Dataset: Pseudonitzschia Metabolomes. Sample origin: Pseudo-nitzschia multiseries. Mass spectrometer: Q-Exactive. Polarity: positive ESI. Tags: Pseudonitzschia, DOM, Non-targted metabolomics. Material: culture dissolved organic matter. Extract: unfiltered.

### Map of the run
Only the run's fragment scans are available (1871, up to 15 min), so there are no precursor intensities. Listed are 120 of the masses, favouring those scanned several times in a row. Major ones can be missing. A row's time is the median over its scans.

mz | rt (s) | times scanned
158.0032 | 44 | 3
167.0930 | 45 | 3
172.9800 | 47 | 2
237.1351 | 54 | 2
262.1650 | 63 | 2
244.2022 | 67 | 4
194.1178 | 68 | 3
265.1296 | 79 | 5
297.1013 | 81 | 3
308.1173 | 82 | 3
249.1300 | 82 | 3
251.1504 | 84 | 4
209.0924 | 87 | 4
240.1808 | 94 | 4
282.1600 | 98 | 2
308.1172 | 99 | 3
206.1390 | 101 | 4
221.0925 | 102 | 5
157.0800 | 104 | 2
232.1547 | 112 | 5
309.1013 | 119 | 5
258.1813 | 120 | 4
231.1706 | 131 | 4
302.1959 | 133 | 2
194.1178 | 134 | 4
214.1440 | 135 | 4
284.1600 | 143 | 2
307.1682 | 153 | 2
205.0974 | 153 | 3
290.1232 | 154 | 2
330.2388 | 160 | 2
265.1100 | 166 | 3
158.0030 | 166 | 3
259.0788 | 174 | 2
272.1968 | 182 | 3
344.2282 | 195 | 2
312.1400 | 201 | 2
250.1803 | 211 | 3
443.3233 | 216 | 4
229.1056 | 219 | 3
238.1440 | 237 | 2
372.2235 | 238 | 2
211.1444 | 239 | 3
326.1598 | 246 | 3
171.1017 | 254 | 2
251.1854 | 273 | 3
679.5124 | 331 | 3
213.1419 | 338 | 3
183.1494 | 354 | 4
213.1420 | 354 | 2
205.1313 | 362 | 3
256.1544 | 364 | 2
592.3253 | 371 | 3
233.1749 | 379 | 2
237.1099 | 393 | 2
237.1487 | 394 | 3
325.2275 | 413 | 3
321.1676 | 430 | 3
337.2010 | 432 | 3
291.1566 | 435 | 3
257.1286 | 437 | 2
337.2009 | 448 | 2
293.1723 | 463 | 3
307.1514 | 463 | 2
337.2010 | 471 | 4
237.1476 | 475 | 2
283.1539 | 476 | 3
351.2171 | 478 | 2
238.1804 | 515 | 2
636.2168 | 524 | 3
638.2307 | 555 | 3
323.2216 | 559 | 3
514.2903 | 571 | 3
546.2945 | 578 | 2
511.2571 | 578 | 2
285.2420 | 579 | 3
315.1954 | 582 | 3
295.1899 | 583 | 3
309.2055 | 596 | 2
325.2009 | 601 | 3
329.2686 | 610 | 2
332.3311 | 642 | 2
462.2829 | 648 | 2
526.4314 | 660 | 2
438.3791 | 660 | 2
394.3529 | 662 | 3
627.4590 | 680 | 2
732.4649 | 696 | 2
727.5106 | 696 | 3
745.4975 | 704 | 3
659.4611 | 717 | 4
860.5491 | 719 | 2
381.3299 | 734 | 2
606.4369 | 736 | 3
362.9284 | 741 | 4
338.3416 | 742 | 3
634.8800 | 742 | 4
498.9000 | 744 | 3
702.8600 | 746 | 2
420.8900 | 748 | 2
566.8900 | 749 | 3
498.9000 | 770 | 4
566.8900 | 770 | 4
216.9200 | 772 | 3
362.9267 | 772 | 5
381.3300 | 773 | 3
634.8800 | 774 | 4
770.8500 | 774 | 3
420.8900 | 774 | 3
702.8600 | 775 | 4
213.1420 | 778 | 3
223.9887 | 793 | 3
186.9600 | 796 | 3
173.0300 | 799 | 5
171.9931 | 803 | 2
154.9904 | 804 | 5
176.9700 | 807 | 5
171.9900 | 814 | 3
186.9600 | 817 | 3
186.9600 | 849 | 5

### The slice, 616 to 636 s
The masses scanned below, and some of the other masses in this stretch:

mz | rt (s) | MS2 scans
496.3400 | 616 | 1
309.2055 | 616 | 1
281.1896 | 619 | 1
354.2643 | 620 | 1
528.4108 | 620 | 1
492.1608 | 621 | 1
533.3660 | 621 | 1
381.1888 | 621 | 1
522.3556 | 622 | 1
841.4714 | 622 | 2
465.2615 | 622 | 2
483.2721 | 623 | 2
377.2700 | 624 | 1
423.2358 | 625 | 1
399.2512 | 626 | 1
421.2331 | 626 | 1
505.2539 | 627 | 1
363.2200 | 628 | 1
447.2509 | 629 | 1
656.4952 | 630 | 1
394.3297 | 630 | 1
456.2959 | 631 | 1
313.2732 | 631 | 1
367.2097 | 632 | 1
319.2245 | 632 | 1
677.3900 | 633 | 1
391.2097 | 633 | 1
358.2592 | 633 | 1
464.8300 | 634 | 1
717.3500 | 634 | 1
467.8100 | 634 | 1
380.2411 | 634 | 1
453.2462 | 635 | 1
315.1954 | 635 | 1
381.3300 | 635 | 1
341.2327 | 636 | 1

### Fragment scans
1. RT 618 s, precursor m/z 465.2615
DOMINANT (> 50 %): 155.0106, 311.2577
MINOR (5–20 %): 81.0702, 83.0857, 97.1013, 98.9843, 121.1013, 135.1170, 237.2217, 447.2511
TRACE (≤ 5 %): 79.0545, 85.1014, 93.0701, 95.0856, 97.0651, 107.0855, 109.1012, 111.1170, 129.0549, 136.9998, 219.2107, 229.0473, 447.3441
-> Tentative composition C22H42O8P+. Estimated probability 0.81.
Peaks: 447.2511 = C22H40O7P+ (loss of H2O); 311.2577 = C19H35O3+; 237.2217 = C16H29O+; 155.0106 = C3H8O5P+; 135.1170 = C10H15+; 121.1013 = C9H13+; 111.1170 = C8H15+; 98.9843 = H4O4P+; 97.1013 = C7H13+; 95.0856 = C7H11+; 83.0857 = C6H11+; 81.0702 = C6H9+

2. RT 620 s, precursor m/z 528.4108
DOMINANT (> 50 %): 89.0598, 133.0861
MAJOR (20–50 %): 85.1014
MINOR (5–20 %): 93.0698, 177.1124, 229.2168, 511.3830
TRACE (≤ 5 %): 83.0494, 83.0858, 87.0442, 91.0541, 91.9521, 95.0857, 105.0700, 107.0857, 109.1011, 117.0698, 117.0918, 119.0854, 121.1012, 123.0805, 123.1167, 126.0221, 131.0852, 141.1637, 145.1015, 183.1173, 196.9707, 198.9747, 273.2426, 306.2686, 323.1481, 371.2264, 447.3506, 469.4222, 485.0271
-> C26H58NO9+; most likely C26H54O9 as [M+NH4]+. No structure assigned. Estimated probability 0.97. Likely class: Organooxygen compounds.
Peaks: 511.3830 = C26H55O9+ (loss of NH3); 229.2168 = C14H29O2+; 177.1124 = C8H17O4+; 133.0861 = C6H13O3+; 131.0852 = C10H11+; 123.0805 = C8H11O+; 119.0854 = C9H11+; 107.0857 = C8H11+; 95.0857 = C7H11+; 93.0698 = C7H9+; 91.0541 = C7H7+; 89.0598 = C4H9O2+; 87.0442 = C4H7O2+; 85.1014 = C6H13+
Candidates for C26H54O9 [M+NH4]+, with the chance of each: CCCCCCCCCCOCCOCCOCCOCCOCCOCCOCCOCCO: 0.46; CC(C)CCCCCCCOCCOCCOCCOCCOCCOCCOCCOCCO: 0.05; not listed: 0.49

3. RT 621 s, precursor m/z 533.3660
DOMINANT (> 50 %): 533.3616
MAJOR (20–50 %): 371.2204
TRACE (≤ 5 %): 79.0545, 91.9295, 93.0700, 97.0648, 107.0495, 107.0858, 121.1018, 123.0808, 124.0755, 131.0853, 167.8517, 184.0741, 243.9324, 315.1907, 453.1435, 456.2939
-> Elutes with scan 2, and together they fit one molecule, C26H54O9, as [M+NH4]+ there and [M+Na]+ here. Without that clue: By mass alone: 131.0853 C10H11+, 124.0755 C7H10NO+, 123.0808 C8H11O+, 107.0858 C8H11+, 97.0648 C6H9O+, 93.0700 C7H9+. Formula: undetermined. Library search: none.

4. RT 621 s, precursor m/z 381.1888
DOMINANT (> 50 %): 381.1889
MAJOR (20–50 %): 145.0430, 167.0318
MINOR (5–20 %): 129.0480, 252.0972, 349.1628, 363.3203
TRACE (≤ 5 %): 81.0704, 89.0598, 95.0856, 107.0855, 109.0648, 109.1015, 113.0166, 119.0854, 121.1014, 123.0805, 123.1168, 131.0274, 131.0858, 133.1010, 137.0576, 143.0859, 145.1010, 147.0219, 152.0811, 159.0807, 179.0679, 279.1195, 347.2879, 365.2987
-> Tentative composition C18H30NaO7+. Estimated probability 0.79.
Peaks: 381.1889 = C18H30NaO7+ precursor; 349.1628 = C17H26NaO6+ (loss of CH4O); 167.0318 = C6H8NaO4+; 159.0807 = C11H11O+; 131.0858 = C10H11+; 123.0805 = C8H11O+; 121.1014 = C9H13+; 109.1015 = C8H13+; 107.0855 = C8H11+; 95.0856 = C7H11+; 81.0704 = C6H9+

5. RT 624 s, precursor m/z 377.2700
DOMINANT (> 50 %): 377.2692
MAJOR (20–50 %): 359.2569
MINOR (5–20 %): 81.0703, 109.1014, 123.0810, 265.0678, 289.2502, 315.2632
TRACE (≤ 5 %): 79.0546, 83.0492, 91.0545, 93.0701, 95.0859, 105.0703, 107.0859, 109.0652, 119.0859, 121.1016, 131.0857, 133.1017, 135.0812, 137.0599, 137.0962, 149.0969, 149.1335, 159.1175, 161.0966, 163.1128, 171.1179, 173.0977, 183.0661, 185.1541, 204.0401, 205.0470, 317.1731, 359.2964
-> By mass alone: 159.1175 C12H15+, 137.0962 C9H13O+, 137.0599 C8H9O2+, 133.1017 C10H13+, 131.0857 C10H11+, 123.0810 C8H11O+, 121.1016 C9H13+, 119.0859 C9H11+, 109.1014 C8H13+, 109.0652 C7H9O+, 107.0859 C8H11+, 105.0703 C8H9+, 95.0859 C7H11+, 93.0701 C7H9+, 91.0545 C7H7+, 83.0492 C5H7O+, 81.0703 C6H9+, 79.0546 C6H7+. Formula: undetermined. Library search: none.

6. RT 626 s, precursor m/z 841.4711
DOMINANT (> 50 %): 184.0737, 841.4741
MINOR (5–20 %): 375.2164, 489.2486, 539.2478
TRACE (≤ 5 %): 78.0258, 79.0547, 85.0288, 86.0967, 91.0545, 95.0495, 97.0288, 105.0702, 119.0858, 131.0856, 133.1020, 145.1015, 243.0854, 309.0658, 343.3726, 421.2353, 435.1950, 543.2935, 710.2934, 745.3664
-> By mass alone: 131.0856 C10H11+, 105.0702 C8H9+, 97.0288 C5H5O2+, 91.0545 C7H7+, 86.0967 C5H12N+. Formula: undetermined. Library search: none.

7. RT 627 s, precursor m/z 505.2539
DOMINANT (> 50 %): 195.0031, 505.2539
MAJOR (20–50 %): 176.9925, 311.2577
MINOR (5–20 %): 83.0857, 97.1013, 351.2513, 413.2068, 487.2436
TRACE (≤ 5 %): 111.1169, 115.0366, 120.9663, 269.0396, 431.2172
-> [M+Na]+ of LPG 16:1, C22H43O9P. Estimated probability 0.99.
Peaks: 505.2539 = C22H43NaO9P+ precursor; 487.2436 = C22H41NaO8P+ (loss of H2O); 431.2172 = C19H37NaO7P+ (loss of C3H6O2); 413.2068 = C19H35NaO6P+ (loss of C3H8O3); 351.2513 = C19H36NaO4+; 311.2577 = C19H35O3+; 195.0031 = C3H9NaO6P+; 176.9925 = C3H7NaO5P+; 97.1013 = C7H13+; 83.0857 = C6H11+

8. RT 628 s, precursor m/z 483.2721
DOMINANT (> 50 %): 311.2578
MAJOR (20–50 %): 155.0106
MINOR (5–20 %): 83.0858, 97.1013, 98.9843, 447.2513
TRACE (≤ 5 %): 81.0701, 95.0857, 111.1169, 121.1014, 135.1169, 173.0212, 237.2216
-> Comes out with scan 7, and together they fit one molecule, C22H43O9P, as [M+Na]+ there and [M+H]+ here. So this ion is probably C22H44O9P+.
Peaks: 447.2513 = C22H40O7P+ (loss of 2 H2O); 311.2578 = C19H35O3+; 237.2216 = C16H29O+; 155.0106 = C3H8O5P+; 98.9843 = H4O4P+; 97.1013 = C7H13+; 83.0858 = C6H11+

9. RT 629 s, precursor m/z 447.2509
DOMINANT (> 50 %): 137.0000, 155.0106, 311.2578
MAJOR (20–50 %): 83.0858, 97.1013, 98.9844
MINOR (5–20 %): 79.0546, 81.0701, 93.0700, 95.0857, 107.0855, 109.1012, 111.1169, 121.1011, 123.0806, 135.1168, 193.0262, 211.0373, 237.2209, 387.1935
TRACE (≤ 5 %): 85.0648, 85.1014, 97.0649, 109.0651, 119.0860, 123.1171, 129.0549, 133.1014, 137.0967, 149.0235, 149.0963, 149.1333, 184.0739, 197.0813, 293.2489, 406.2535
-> By mass alone: 135.1168 C10H15+, 123.0806 C8H11O+, 121.1011 C9H13+, 111.1169 C8H15+, 109.1012 C8H13+, 107.0855 C8H11+, 97.1013 C7H13+, 95.0857 C7H11+, 93.0700 C7H9+, 83.0858 C6H11+, 81.0701 C6H9+, 79.0546 C6H7+. Ranked ion formulas (unconfirmed): C22H40O7P+, score 0.42. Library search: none.

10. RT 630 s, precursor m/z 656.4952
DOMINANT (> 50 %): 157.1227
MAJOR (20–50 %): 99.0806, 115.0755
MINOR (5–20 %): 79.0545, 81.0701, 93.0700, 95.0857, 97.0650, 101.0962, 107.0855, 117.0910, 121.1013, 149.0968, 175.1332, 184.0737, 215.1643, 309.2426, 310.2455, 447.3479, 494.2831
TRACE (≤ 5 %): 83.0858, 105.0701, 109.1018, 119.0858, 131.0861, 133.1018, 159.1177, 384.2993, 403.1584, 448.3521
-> C33H70NO11+; most likely C33H66O11 as [M+NH4]+. No structure assigned. Estimated probability 0.91.
Peaks: 309.2426 = C19H33O3+; 215.1643 = C12H23O3+; 175.1332 = C9H19O3+; 157.1227 = C9H17O2+; 149.0968 = C10H13O+; 121.1013 = C9H13+; 117.0910 = C6H13O2+; 115.0755 = C6H11O2+; 109.1018 = C8H13+; 107.0855 = C8H11+; 101.0962 = C6H13O+; 99.0806 = C6H11O+; 97.0650 = C6H9O+; 95.0857 = C7H11+; 93.0700 = C7H9+; 81.0701 = C6H9+; 79.0545 = C6H7+
Candidates for C33H66O11 [M+NH4]+, with the chance of each: C=CCOCC(C)OCC(C)OCC(C)OCC(C)OCC(C)OCC(C)OCC(C)OCC(C)OCC(C)OCC(C)O (in silico): 0.07; C=CCOC(C)COC(C)COC(C)COC(C)COC(C)COC(C)COC(C)COC(C)COC(C)COC(C)CO (in silico): 0.04; not listed: 0.89

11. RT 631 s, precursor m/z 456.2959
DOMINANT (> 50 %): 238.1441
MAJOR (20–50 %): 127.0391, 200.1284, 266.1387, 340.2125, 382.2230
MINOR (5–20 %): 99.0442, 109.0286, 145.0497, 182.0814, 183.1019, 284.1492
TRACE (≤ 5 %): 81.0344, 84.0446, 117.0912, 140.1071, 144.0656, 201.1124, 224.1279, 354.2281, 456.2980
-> Tentative composition C24H42NO7+. Estimated probability 0.77.
Peaks: 456.2980 = C24H42NO7+ precursor; 382.2230 = C20H32NO6+ (loss of C4H10O); 354.2281 = C19H32NO5+; 340.2125 = C18H30NO5+; 284.1492 = C14H22NO5+; 266.1387 = C14H20NO4+; 238.1441 = C13H20NO3+; 200.1284 = C10H18NO3+; 183.1019 = C10H15O3+; 182.0814 = C9H12NO3+; 145.0497 = C6H9O4+; 144.0656 = C6H10NO3+; 127.0391 = C6H7O3+; 109.0286 = C6H5O2+; 99.0442 = C5H7O2+; 84.0446 = C4H6NO+

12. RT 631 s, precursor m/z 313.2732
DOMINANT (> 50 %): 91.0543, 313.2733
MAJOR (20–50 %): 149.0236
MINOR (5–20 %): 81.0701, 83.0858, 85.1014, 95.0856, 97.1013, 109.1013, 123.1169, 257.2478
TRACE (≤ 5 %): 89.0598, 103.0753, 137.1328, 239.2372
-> Tentatively the lipid MG 16:0 (C19H38O4, [M+H-H2O]+). Estimated probability 0.56.
Peaks: 313.2733 = C19H37O3+ precursor; 257.2478 = C16H33O2+ (loss of C3H4O); 123.1169 = C9H15+; 109.1013 = C8H13+; 97.1013 = C7H13+; 95.0856 = C7H11+; 91.0543 = C7H7+; 85.1014 = C6H13+; 83.0858 = C6H11+; 81.0701 = C6H9+

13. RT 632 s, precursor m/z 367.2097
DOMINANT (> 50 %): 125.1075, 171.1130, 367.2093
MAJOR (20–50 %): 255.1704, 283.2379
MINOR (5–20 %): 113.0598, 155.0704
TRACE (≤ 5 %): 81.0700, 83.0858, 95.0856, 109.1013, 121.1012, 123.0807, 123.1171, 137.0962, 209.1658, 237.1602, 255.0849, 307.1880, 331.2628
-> Tentative composition C18H32NaO6+. This scan alone may not settle the call.

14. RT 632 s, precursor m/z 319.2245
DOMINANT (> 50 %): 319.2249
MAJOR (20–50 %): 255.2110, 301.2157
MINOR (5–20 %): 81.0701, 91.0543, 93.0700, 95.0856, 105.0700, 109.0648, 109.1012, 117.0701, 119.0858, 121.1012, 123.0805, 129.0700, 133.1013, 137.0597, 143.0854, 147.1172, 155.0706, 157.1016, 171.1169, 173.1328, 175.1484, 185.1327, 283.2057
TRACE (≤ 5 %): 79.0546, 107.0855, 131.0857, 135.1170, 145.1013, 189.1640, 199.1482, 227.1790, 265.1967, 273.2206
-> Composition C18H32NaO3+; not identified further. This ion alone may not settle the call. Estimated probability 0.98.
Peaks: 319.2249 = C18H32NaO3+ precursor; 227.1790 = C17H23+; 199.1482 = C15H19+; 189.1640 = C14H21+; 175.1484 = C13H19+; 173.1328 = C13H17+; 171.1169 = C13H15+; 157.1016 = C12H13+; 155.0706 = C8H11O3+; 147.1172 = C11H15+; 145.1013 = C11H13+; 143.0854 = C11H11+; 137.0597 = C8H9O2+; 135.1170 = C10H15+; 133.1013 = C10H13+; 131.0857 = C10H11+; 129.0700 = C10H9+; 123.0805 = C8H11O+; 121.1012 = C9H13+; 119.0858 = C9H11+; 117.0701 = C9H9+; 109.1012 = C8H13+; 109.0648 = C7H9O+; 107.0855 = C8H11+; 105.0700 = C8H9+; 95.0856 = C7H11+; 93.0700 = C7H9+; 91.0543 = C7H7+; 81.0701 = C6H9+; 79.0546 = C6H7+

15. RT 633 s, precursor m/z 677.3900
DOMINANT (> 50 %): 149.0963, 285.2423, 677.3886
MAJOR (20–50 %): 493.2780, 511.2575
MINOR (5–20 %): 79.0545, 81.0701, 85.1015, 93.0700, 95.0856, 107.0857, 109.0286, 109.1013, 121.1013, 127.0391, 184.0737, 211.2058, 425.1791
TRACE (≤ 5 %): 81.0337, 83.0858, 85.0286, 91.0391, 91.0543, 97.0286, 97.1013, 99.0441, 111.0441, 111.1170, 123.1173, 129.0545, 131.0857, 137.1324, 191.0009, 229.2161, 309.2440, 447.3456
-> Tentative composition C37H57O11+. Estimated probability 0.82.
Peaks: 677.3886 = C37H57O11+ precursor; 285.2423 = C17H33O3+; 229.2161 = C14H29O2+; 211.2058 = C14H27O+; 149.0963 = C10H13O+; 131.0857 = C10H11+; 129.0545 = C6H9O3+; 127.0391 = C6H7O3+; 123.1173 = C9H15+; 121.1013 = C9H13+; 111.0441 = C6H7O2+; 109.1013 = C8H13+; 109.0286 = C6H5O2+; 107.0857 = C8H11+; 97.1013 = C7H13+; 97.0286 = C5H5O2+; 95.0856 = C7H11+; 93.0700 = C7H9+; 85.1015 = C6H13+; 85.0286 = C4H5O2+; 81.0701 = C6H9+; 79.0545 = C6H7+

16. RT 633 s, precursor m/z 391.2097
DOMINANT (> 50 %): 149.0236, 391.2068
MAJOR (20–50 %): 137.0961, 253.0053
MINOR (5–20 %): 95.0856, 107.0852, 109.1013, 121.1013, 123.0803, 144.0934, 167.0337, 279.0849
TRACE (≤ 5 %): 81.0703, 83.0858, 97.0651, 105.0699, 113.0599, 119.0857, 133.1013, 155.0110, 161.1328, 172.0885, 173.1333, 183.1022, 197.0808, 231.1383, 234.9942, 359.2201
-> By mass alone: 137.0961 C9H13O+, 123.0803 C8H11O+, 121.1013 C9H13+, 109.1013 C8H13+, 107.0852 C8H11+, 95.0856 C7H11+. Ranked ion formulas (unconfirmed): C20H32NaO6+, score 0.09. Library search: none.

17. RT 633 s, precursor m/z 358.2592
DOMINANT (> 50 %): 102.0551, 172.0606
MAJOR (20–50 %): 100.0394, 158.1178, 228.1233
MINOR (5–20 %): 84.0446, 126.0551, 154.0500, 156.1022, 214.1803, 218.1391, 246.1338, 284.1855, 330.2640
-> C19H36NO5+; most likely C19H35NO5 as [M+H]+. No structure assigned. Estimated probability 0.91. Likely class: Carboxylic acids and derivatives.
Peaks: 330.2640 = C18H36NO4+ (loss of CO); 284.1855 = C15H26NO4+ (loss of C4H10O); 246.1338 = C11H20NO5+; 228.1233 = C11H18NO4+; 218.1391 = C10H20NO4+; 214.1803 = C12H24NO2+; 172.0606 = C7H10NO4+; 158.1178 = C8H16NO2+; 156.1022 = C8H14NO2+; 154.0500 = C7H8NO3+; 126.0551 = C6H8NO2+; 102.0551 = C4H8NO2+; 100.0394 = C4H6NO2+; 84.0446 = C4H6NO+

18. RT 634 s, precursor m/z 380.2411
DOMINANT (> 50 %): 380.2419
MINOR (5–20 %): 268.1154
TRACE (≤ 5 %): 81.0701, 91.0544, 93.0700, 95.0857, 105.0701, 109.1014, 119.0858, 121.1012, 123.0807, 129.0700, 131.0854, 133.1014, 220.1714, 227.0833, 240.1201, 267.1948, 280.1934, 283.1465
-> Elutes with scan 17, and the two masses fit one molecule, C19H35NO5, as [M+H]+ there and [M+Na]+ here. Tentatively 5-methoxy-5-oxo-2-(tridecanoylamino)pentanoic acid, CCCCCCCCCCCCC(=O)NC(CCC(=O)OC)C(=O)O or a related isomer (C19H35NO5, [M+Na]+). Estimated probability 0.51. Likely class: Carboxylic acids and derivatives. This ion alone may not settle the call.
Peaks: 380.2419 = C19H35NNaO5+ precursor; 268.1154 = C11H19NNaO5+; 240.1201 = C10H19NNaO4+; 133.1014 = C10H13+; 131.0854 = C10H11+; 129.0700 = C10H9+; 123.0807 = C8H11O+; 121.1012 = C9H13+; 119.0858 = C9H11+; 109.1014 = C8H13+; 105.0701 = C8H9+; 95.0857 = C7H11+; 93.0700 = C7H9+; 91.0544 = C7H7+; 81.0701 = C6H9+

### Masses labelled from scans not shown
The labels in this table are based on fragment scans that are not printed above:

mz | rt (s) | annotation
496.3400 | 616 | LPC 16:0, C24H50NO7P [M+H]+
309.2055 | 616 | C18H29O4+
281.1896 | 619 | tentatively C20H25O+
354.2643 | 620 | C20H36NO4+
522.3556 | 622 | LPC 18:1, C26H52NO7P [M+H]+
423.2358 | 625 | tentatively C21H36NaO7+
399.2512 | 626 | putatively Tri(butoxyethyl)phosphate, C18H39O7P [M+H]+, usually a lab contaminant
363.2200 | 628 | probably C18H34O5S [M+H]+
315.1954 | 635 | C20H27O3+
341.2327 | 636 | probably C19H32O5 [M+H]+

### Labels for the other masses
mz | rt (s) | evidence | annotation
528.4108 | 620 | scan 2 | probably C26H54O9 [M+NH4]+
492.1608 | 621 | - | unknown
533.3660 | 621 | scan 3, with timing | probably [M+Na]+ of the molecule that gives 528.4108 (C26H54O9)
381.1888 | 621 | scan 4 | tentatively C18H30NaO7+
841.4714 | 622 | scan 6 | unknown
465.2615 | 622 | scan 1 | tentatively C22H42O8P+
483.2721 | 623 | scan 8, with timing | probably [M+H]+ of the molecule that gives 505.2539 (LPG 16:1)
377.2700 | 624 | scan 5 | unknown
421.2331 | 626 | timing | probably [M+Na]+ of the molecule that gives 399.2512 (putatively Tri(butoxyethyl)phosphate), usually a lab contaminant
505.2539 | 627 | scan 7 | LPG 16:1, C22H43O9P [M+Na]+
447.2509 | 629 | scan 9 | unknown
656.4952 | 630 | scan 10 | probably C33H66O11 [M+NH4]+
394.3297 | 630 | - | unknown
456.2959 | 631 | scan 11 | tentatively C24H42NO7+
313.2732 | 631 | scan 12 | tentatively MG 16:0, C19H38O4 [M+H-H2O]+
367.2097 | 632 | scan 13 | tentatively C18H32NaO6+
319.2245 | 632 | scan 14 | probably C18H32NaO3+
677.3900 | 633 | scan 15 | tentatively C37H57O11+
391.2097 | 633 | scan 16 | unknown
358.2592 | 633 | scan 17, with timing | probably [M+H]+ of the molecule that gives 380.2411 (C19H35NO5)
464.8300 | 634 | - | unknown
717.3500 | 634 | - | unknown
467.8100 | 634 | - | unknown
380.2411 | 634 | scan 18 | tentatively 5-methoxy-5-oxo-2-(tridecanoylamino)pentanoic acid or an isomer, C19H35NO5 [M+Na]+
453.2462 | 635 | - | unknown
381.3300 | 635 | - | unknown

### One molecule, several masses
- At 620 s, 2 masses probably come from one molecule, C26H54O9: 528.4108 [M+NH4]+ and 533.3660 [M+Na]+.
- At 626 s, 2 masses probably come from one molecule, putatively Tri(butoxyethyl)phosphate (C18H39O7P), usually a lab contaminant: 399.2512 [M+H]+ and 421.2331 [M+Na]+.
- At 627 s, 2 masses probably come from one molecule, LPG 16:1 (C22H43O9P): 505.2539 [M+Na]+ and 483.2721 [M+H]+.
- At 634 s, 2 masses probably come from one molecule, tentatively 5-methoxy-5-oxo-2-(tridecanoylamino)pentanoic acid or an isomer (C19H35NO5): 380.2411 [M+Na]+ and 358.2592 [M+H]+.